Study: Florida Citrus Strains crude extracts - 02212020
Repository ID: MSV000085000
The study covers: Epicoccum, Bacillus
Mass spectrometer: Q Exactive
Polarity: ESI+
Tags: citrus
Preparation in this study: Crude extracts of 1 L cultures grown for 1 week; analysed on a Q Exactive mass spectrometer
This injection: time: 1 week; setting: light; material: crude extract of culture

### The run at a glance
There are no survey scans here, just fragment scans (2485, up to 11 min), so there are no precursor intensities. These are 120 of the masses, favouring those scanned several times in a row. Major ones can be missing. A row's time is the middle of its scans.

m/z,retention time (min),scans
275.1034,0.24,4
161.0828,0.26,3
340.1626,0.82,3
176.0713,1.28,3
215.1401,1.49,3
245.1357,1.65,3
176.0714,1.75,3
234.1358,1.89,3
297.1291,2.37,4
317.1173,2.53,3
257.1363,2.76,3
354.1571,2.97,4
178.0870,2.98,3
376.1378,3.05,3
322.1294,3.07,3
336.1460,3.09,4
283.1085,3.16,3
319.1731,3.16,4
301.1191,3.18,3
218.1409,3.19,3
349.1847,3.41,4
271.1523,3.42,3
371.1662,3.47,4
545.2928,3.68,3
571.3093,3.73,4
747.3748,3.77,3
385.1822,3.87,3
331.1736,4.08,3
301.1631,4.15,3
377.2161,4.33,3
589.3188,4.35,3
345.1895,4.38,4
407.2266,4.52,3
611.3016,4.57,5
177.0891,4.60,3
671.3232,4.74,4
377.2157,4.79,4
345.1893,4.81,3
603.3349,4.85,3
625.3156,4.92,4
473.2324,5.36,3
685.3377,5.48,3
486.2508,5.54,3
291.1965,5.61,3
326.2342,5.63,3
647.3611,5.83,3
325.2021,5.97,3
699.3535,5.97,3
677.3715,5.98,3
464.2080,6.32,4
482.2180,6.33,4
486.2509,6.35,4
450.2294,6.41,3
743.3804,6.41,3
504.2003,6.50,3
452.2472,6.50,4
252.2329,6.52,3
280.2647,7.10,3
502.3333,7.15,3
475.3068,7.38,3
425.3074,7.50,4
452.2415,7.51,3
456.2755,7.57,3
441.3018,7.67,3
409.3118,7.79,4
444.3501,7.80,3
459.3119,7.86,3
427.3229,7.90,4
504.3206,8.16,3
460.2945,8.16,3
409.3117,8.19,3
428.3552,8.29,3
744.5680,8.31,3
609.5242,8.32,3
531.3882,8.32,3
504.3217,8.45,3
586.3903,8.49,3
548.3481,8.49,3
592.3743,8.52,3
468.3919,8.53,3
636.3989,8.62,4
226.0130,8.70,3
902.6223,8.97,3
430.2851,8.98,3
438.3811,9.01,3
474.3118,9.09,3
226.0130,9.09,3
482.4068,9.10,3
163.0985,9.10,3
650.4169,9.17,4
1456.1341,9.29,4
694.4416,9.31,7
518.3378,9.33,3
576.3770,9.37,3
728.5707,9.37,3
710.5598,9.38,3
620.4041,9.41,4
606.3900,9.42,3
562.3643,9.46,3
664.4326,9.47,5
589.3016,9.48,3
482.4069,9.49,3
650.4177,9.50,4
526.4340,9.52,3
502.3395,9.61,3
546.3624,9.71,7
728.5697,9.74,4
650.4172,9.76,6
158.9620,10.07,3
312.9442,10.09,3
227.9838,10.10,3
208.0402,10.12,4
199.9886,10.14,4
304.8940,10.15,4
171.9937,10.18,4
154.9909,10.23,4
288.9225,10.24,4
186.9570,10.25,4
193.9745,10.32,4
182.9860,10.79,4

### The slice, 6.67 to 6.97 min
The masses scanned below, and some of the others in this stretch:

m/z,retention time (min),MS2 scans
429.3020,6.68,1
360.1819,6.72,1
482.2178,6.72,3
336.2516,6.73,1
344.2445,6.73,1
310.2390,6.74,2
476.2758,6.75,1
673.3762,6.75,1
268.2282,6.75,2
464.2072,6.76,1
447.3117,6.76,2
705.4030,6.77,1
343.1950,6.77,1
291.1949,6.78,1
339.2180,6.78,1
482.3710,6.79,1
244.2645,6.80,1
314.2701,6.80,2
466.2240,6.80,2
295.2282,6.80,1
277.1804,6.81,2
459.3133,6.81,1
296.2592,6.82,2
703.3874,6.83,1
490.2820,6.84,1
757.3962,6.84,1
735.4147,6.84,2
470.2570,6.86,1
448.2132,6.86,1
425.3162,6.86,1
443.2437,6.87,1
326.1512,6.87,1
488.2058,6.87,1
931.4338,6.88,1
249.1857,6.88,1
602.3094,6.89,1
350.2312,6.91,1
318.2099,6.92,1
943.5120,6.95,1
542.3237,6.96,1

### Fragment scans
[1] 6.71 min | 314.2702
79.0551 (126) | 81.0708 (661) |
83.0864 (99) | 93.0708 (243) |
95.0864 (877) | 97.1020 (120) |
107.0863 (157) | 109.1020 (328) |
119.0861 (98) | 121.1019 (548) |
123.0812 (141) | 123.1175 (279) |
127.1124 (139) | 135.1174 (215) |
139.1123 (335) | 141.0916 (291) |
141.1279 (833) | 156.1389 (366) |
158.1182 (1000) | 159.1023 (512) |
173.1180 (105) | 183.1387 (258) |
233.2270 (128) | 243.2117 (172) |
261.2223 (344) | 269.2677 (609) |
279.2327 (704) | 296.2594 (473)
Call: The ion is C18H36NO3+.
Annotated peaks:
79.0551 C6H7+
81.0708 C6H9+
83.0864 C6H11+
93.0708 C7H9+
95.0864 C7H11+
97.1020 C7H13+
107.0863 C8H11+
109.1020 C8H13+
119.0861 C9H11+
121.1019 C9H13+
123.0812 C8H11O+
123.1175 C9H15+
127.1124 C8H15O+
135.1174 C10H15+
139.1123 C9H15O+
141.0916 C8H13O2+
141.1279 C9H17O+
156.1389 C9H18NO+
158.1182 C8H16NO2+
159.1023 C8H15O3+
173.1180 C9H17O3+
183.1387 C11H19O2+
233.2270 C17H29+
243.2117 C18H27+
261.2223 C18H29O+
279.2327 C18H31O2+
296.2594 C18H34NO2+

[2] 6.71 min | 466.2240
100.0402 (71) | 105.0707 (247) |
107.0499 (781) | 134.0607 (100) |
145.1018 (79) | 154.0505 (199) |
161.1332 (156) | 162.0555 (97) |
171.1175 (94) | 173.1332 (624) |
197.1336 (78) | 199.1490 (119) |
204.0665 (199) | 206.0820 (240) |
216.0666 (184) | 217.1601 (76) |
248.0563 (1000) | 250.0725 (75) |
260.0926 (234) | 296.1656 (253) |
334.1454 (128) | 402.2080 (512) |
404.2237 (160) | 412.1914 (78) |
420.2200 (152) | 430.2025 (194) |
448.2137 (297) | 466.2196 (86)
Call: The ion is C27H32NO6+.
Annotated peaks:
100.0402 C4H6NO2+
105.0707 C8H9+
107.0499 C7H7O+
134.0607 C8H8NO+
145.1018 C11H13+
154.0505 C7H8NO3+
161.1332 C12H17+
162.0555 C9H8NO2+
171.1175 C13H15+
173.1332 C13H17+
197.1336 C15H17+
199.1490 C15H19+
204.0665 C11H10NO3+
206.0820 C11H12NO3+
216.0666 C12H10NO3+
217.1601 C15H21O+
248.0563 C12H10NO5+
250.0725 C12H12NO5+
260.0926 C14H14NO4+
296.1656 C19H22NO2+
334.1454 C21H20NO3+
402.2080 C26H28NO3+
404.2237 C26H30NO3+
412.1914 C27H26NO3+
420.2200 C26H30NO4+
430.2025 C27H28NO4+
448.2137 C27H30NO5+
466.2196 C27H32NO6+ (precursor)

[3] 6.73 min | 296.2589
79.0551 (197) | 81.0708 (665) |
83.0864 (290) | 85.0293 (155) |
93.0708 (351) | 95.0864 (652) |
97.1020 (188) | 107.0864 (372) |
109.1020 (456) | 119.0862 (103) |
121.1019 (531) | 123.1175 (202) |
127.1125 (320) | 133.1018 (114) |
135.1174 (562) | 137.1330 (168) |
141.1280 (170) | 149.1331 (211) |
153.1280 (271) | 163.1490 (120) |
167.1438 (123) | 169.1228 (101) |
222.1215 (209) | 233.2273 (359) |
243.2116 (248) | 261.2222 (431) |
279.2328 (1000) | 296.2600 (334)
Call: The ion is C18H34NO2+.
Annotated peaks:
79.0551 C6H7+
81.0708 C6H9+
83.0864 C6H11+
85.0293 C4H5O2+
93.0708 C7H9+
95.0864 C7H11+
97.1020 C7H13+
107.0864 C8H11+
109.1020 C8H13+
119.0862 C9H11+
121.1019 C9H13+
123.1175 C9H15+
127.1125 C8H15O+
133.1018 C10H13+
135.1174 C10H15+
137.1330 C10H17+
141.1280 C9H17O+
149.1331 C11H17+
153.1280 C10H17O+
163.1490 C12H19+
167.1438 C11H19O+
169.1228 C10H17O2+
233.2273 C17H29+
243.2116 C18H27+
261.2222 C18H29O+
279.2328 C18H31O2+
296.2600 C18H34NO2+ (precursor)

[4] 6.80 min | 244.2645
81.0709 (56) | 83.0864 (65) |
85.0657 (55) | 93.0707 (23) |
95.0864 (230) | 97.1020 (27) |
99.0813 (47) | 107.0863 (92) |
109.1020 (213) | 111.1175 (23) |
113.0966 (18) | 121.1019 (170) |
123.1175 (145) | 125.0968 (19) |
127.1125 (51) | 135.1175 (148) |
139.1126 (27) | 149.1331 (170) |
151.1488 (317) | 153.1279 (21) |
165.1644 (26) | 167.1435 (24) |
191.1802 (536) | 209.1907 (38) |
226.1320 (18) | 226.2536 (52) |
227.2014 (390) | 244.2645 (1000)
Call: Best ion formula, uncertain: C15H34NO+. This spectrum alone may not be enough to confirm it.

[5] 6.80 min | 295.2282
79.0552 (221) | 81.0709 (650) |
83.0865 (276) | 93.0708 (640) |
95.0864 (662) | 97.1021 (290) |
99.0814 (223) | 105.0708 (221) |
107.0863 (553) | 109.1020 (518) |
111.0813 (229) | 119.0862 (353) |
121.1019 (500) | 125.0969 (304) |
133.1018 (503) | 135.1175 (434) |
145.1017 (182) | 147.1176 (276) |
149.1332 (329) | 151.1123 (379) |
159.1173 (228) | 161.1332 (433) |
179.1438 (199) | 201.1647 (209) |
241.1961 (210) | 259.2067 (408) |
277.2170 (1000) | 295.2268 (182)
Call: The ion is C18H31O3+.
Annotated peaks:
79.0552 C6H7+
81.0709 C6H9+
83.0865 C6H11+
93.0708 C7H9+
95.0864 C7H11+
97.1021 C7H13+
99.0814 C6H11O+
105.0708 C8H9+
107.0863 C8H11+
109.1020 C8H13+
111.0813 C7H11O+
119.0862 C9H11+
121.1019 C9H13+
125.0969 C8H13O+
133.1018 C10H13+
135.1175 C10H15+
145.1017 C11H13+
147.1176 C11H15+
149.1332 C11H17+
151.1123 C10H15O+
159.1173 C12H15+
161.1332 C12H17+
179.1438 C12H19O+
201.1647 C15H21+
241.1961 C18H25+
259.2067 C18H27O+
277.2170 C18H29O2+
295.2268 C18H31O3+ (precursor)

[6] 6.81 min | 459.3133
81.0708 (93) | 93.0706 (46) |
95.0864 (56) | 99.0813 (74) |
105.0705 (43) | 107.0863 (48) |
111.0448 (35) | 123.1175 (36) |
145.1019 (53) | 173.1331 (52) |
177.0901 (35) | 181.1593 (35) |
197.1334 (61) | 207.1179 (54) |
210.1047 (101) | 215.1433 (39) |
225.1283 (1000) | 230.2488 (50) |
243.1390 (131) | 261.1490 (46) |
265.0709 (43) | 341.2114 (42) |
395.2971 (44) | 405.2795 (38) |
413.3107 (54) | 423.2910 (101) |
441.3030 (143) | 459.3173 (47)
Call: The ion is C28H43O5+.
Annotated peaks:
81.0708 C6H9+
93.0706 C7H9+
95.0864 C7H11+
99.0813 C6H11O+
105.0705 C8H9+
107.0863 C8H11+
145.1019 C11H13+
173.1331 C13H17+
197.1334 C15H17+
207.1179 C16H15+
210.1047 C15H14O+•
225.1283 C16H17O+
243.1390 C16H19O2+
261.1490 C16H21O3+
395.2971 C27H39O2+
423.2910 C28H39O3+
441.3030 C28H41O4+
459.3173 C28H43O5+ (precursor)

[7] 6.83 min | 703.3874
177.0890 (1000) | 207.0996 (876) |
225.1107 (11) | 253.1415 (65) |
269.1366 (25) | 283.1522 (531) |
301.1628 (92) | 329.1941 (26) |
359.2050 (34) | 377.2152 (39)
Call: Formula candidates: C33H60NaO14+, score 0.23.

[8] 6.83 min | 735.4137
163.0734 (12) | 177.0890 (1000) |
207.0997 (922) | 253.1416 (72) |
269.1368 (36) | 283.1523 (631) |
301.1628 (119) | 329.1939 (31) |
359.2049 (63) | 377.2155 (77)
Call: Formula candidates: C41H60NaO10+, score 0.09.

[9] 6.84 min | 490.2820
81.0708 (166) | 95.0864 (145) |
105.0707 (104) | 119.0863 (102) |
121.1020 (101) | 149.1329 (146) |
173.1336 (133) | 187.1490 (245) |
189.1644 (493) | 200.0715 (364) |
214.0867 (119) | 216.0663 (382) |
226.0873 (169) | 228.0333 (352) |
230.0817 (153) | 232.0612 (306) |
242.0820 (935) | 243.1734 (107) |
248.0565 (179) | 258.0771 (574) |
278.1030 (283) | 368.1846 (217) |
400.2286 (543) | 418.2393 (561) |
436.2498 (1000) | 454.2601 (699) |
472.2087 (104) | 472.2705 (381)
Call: C27H40NO7+; most likely C27H39NO7 as [M+H]+. No structure assigned.
Annotated peaks:
81.0708 C6H9+
95.0864 C7H11+
105.0707 C8H9+
119.0863 C9H11+
121.1020 C9H13+
149.1329 C11H17+
173.1336 C13H17+
187.1490 C14H19+
189.1644 C14H21+
200.0715 C12H10NO2+
214.0867 C13H12NO2+
216.0663 C12H10NO3+
226.0873 C14H12NO2+
230.0817 C13H12NO3+
232.0612 C12H10NO4+
242.0820 C14H12NO3+
248.0565 C12H10NO5+
258.0771 C14H12NO4+
278.1030 C14H16NO5+
368.1846 C19H28O7+•
400.2286 C27H30NO2+
418.2393 C27H32NO3+
436.2498 C27H34NO4+
454.2601 C27H36NO5+
472.2705 C27H38NO6+

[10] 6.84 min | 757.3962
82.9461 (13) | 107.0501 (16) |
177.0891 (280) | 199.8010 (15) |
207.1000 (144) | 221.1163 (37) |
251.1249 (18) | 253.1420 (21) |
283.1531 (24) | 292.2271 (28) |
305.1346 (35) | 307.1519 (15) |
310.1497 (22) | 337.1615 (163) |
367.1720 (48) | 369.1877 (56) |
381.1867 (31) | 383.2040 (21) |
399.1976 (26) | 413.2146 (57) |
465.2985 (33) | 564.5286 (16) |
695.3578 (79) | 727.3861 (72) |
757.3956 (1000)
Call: Losses from the precursor: CH2O to 727.3861. Low-mass fragments fit 107.0501 C7H7O+.

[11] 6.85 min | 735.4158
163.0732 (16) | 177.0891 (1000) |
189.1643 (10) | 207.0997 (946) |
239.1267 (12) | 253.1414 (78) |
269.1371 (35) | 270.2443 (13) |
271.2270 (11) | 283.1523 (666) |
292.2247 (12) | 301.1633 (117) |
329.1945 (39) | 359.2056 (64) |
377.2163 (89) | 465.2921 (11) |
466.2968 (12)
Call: No annotation.

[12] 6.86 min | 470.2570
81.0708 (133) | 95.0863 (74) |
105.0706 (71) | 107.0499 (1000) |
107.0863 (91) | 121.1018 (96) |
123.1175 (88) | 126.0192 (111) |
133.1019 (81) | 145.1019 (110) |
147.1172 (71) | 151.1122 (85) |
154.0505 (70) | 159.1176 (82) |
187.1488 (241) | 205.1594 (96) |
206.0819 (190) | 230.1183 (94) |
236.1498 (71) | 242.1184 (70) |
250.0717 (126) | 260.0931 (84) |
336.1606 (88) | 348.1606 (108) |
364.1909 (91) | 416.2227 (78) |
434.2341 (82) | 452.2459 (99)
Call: C27H36NO6+; most likely C27H35NO6 as [M+H]+. No structure assigned.
Annotated peaks:
81.0708 C6H9+
95.0863 C7H11+
105.0706 C8H9+
107.0499 C7H7O+
107.0863 C8H11+
121.1018 C9H13+
123.1175 C9H15+
126.0192 C5H4NO3+
133.1019 C10H13+
145.1019 C11H13+
147.1172 C11H15+
151.1122 C10H15O+
154.0505 C7H8NO3+
159.1176 C12H15+
187.1488 C14H19+
205.1594 C14H21O+
206.0819 C11H12NO3+
230.1183 C14H16NO2+
236.1498 C10H22NO5+
242.1184 C15H16NO2+
250.0717 C12H12NO5+
260.0931 C14H14NO4+
336.1606 C21H22NO3+
416.2227 C27H30NO3+
434.2341 C27H32NO4+
452.2459 C27H34NO5+

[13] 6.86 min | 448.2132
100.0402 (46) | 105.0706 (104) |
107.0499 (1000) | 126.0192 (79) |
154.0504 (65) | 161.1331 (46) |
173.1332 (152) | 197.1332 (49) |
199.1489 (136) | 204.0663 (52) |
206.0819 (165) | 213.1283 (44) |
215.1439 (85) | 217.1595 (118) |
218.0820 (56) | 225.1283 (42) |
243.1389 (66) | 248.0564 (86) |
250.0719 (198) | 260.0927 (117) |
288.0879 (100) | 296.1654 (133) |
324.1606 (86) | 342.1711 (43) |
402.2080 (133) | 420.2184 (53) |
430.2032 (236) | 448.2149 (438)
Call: The ion is C27H30NO5+.
Annotated peaks:
100.0402 C4H6NO2+
105.0706 C8H9+
107.0499 C7H7O+
126.0192 C5H4NO3+
154.0504 C7H8NO3+
161.1331 C12H17+
173.1332 C13H17+
197.1332 C15H17+
199.1489 C15H19+
204.0663 C11H10NO3+
206.0819 C11H12NO3+
213.1283 C15H17O+
215.1439 C15H19O+
217.1595 C15H21O+
218.0820 C12H12NO3+
225.1283 C16H17O+
243.1389 C16H19O2+
248.0564 C12H10NO5+
250.0719 C12H12NO5+
260.0927 C14H14NO4+
288.0879 C15H14NO5+
296.1654 C19H22NO2+
324.1606 C20H22NO3+
342.1711 C20H24NO4+
402.2080 C26H28NO3+
420.2184 C26H30NO4+
430.2032 C27H28NO4+
448.2149 C27H30NO5+ (precursor)

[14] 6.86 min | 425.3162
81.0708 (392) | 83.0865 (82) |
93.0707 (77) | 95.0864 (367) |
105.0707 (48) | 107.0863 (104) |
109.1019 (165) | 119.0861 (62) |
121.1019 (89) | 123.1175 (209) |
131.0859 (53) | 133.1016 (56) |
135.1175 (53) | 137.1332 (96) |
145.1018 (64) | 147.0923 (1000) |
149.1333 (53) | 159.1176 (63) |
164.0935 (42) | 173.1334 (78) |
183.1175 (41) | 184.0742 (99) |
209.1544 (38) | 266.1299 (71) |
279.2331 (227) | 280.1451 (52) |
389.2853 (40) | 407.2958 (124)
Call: Best ion formula, uncertain: C27H41N2O2+.
Annotated peaks:
81.0708 C6H9+
83.0865 C6H11+
93.0707 C7H9+
95.0864 C7H11+
105.0707 C8H9+
107.0863 C8H11+
109.1019 C8H13+
119.0861 C9H11+
121.1019 C9H13+
123.1175 C9H15+
131.0859 C10H11+
133.1016 C10H13+
135.1175 C10H15+
137.1332 C10H17+
145.1018 C11H13+
147.0923 C9H11N2+
149.1333 C11H17+
159.1176 C12H15+
173.1334 C13H17+
183.1175 C14H15+
279.2331 C18H31O2+

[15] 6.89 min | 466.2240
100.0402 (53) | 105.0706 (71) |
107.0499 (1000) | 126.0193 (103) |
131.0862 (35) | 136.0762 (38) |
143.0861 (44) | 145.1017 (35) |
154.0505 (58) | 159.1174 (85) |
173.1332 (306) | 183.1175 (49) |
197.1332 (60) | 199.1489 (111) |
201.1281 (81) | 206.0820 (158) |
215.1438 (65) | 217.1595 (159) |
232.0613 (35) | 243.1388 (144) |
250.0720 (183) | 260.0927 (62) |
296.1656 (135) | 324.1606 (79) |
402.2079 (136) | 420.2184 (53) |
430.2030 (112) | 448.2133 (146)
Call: The ion is C27H32NO6+.
Annotated peaks:
100.0402 C4H6NO2+
105.0706 C8H9+
107.0499 C7H7O+
126.0193 C5H4NO3+
143.0861 C11H11+
154.0505 C7H8NO3+
159.1174 C12H15+
173.1332 C13H17+
183.1175 C14H15+
197.1332 C15H17+
199.1489 C15H19+
201.1281 C14H17O+
206.0820 C11H12NO3+
215.1438 C15H19O+
217.1595 C15H21O+
243.1388 C16H19O2+
250.0720 C12H12NO5+
260.0927 C14H14NO4+
296.1656 C19H22NO2+
324.1606 C20H22NO3+
402.2079 C26H28NO3+
420.2184 C26H30NO4+
430.2030 C27H28NO4+
448.2133 C27H30NO5+

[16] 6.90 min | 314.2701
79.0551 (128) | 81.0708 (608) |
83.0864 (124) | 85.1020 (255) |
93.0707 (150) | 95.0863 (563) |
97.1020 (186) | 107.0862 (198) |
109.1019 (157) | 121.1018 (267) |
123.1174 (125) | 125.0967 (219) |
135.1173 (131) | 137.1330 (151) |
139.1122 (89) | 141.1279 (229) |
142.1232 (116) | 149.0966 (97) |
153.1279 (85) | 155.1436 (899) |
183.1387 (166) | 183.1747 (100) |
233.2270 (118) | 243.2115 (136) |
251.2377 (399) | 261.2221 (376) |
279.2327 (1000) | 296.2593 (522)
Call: The ion is C18H36NO3+.
Annotated peaks:
79.0551 C6H7+
81.0708 C6H9+
83.0864 C6H11+
85.1020 C6H13+
93.0707 C7H9+
95.0863 C7H11+
97.1020 C7H13+
107.0862 C8H11+
109.1019 C8H13+
121.1018 C9H13+
123.1174 C9H15+
125.0967 C8H13O+
135.1173 C10H15+
137.1330 C10H17+
139.1122 C9H15O+
141.1279 C9H17O+
149.0966 C10H13O+
153.1279 C10H17O+
155.1436 C10H19O+
183.1387 C11H19O2+
183.1747 C12H23O+
233.2270 C17H29+
243.2115 C18H27+
251.2377 C17H31O+
261.2221 C18H29O+
279.2327 C18H31O2+
296.2593 C18H34NO2+

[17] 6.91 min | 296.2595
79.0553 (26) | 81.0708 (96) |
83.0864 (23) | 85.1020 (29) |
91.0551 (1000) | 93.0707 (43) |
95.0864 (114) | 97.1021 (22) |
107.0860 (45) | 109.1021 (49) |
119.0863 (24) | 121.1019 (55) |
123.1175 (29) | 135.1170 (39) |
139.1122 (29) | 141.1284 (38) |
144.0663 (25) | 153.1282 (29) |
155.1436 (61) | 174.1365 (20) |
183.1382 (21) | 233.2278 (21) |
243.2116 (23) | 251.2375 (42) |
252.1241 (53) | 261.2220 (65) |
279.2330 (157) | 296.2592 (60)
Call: The ion is C18H34NO2+.
Annotated peaks:
81.0708 C6H9+
91.0551 C7H7+
93.0707 C7H9+
95.0864 C7H11+
107.0860 C8H11+
109.1021 C8H13+
121.1019 C9H13+
155.1436 C10H19O+
251.2375 C17H31O+
261.2220 C18H29O+
279.2330 C18H31O2+
296.2592 C18H34NO2+ (precursor)

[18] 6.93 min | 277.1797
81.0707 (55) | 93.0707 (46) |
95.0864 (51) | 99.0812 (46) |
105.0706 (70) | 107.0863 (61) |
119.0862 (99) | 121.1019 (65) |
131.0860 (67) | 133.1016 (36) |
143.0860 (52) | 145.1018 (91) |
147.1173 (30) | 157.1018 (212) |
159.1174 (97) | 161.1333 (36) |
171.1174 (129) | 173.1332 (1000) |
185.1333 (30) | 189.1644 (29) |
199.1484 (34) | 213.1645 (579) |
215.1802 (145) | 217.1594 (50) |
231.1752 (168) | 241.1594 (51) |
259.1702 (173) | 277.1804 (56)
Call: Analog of Damsin (C=C1C(=O)OC2C1CCC(C)C1CCC(=O)C12C); mass difference +28.0313, +C2H4. Ion C17H25O3+, neutral C17H24O3. The link is tentative.
Annotated peaks:
81.0707 C6H9+
93.0707 C7H9+
95.0864 C7H11+
105.0706 C8H9+
107.0863 C8H11+
119.0862 C9H11+
121.1019 C9H13+
131.0860 C10H11+
133.1016 C10H13+
143.0860 C11H11+
145.1018 C11H13+
147.1173 C11H15+
157.1018 C12H13+
159.1174 C12H15+
161.1333 C12H17+
171.1174 C13H15+
173.1332 C13H17+
185.1333 C14H17+
189.1644 C14H21+
199.1484 C15H19+
213.1645 C16H21+
215.1802 C16H23+
217.1594 C15H21O+
231.1752 C16H23O+
241.1594 C17H21O+
259.1702 C17H23O2+
277.1804 C17H25O3+ (precursor)

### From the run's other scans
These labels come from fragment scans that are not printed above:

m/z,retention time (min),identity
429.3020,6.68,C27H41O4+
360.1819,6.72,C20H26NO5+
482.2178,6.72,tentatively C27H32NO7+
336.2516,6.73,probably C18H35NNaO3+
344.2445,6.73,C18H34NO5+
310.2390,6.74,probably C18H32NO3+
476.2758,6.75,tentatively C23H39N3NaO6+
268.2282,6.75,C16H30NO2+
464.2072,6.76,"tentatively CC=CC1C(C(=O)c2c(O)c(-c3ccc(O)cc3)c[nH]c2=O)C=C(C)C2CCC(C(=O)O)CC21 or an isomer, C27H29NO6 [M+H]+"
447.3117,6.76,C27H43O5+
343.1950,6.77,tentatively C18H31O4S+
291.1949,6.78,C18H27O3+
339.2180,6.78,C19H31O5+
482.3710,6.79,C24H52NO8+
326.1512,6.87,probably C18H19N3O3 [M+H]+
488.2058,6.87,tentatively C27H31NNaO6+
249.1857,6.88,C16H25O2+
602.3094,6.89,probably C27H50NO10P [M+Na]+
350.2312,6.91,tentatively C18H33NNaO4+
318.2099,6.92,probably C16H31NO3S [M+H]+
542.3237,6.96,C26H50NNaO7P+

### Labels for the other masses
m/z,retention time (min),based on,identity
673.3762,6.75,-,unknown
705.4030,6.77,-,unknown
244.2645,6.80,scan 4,tentatively C15H34NO+
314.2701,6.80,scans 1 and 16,C18H36NO3+
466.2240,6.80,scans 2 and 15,C27H32NO6+
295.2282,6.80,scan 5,C18H31O3+
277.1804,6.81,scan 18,C17H25O3+
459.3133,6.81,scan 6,C28H43O5+
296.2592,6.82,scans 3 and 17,C18H34NO2+
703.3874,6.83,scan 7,unknown
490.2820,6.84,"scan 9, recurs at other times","probably C27H39NO7 [M+H]+ (perhaps background, or a peak's tail)"
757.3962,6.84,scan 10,unknown
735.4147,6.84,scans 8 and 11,unknown
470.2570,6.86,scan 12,probably C27H35NO6 [M+H]+
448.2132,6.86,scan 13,C27H30NO5+
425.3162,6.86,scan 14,tentatively C27H41N2O2+
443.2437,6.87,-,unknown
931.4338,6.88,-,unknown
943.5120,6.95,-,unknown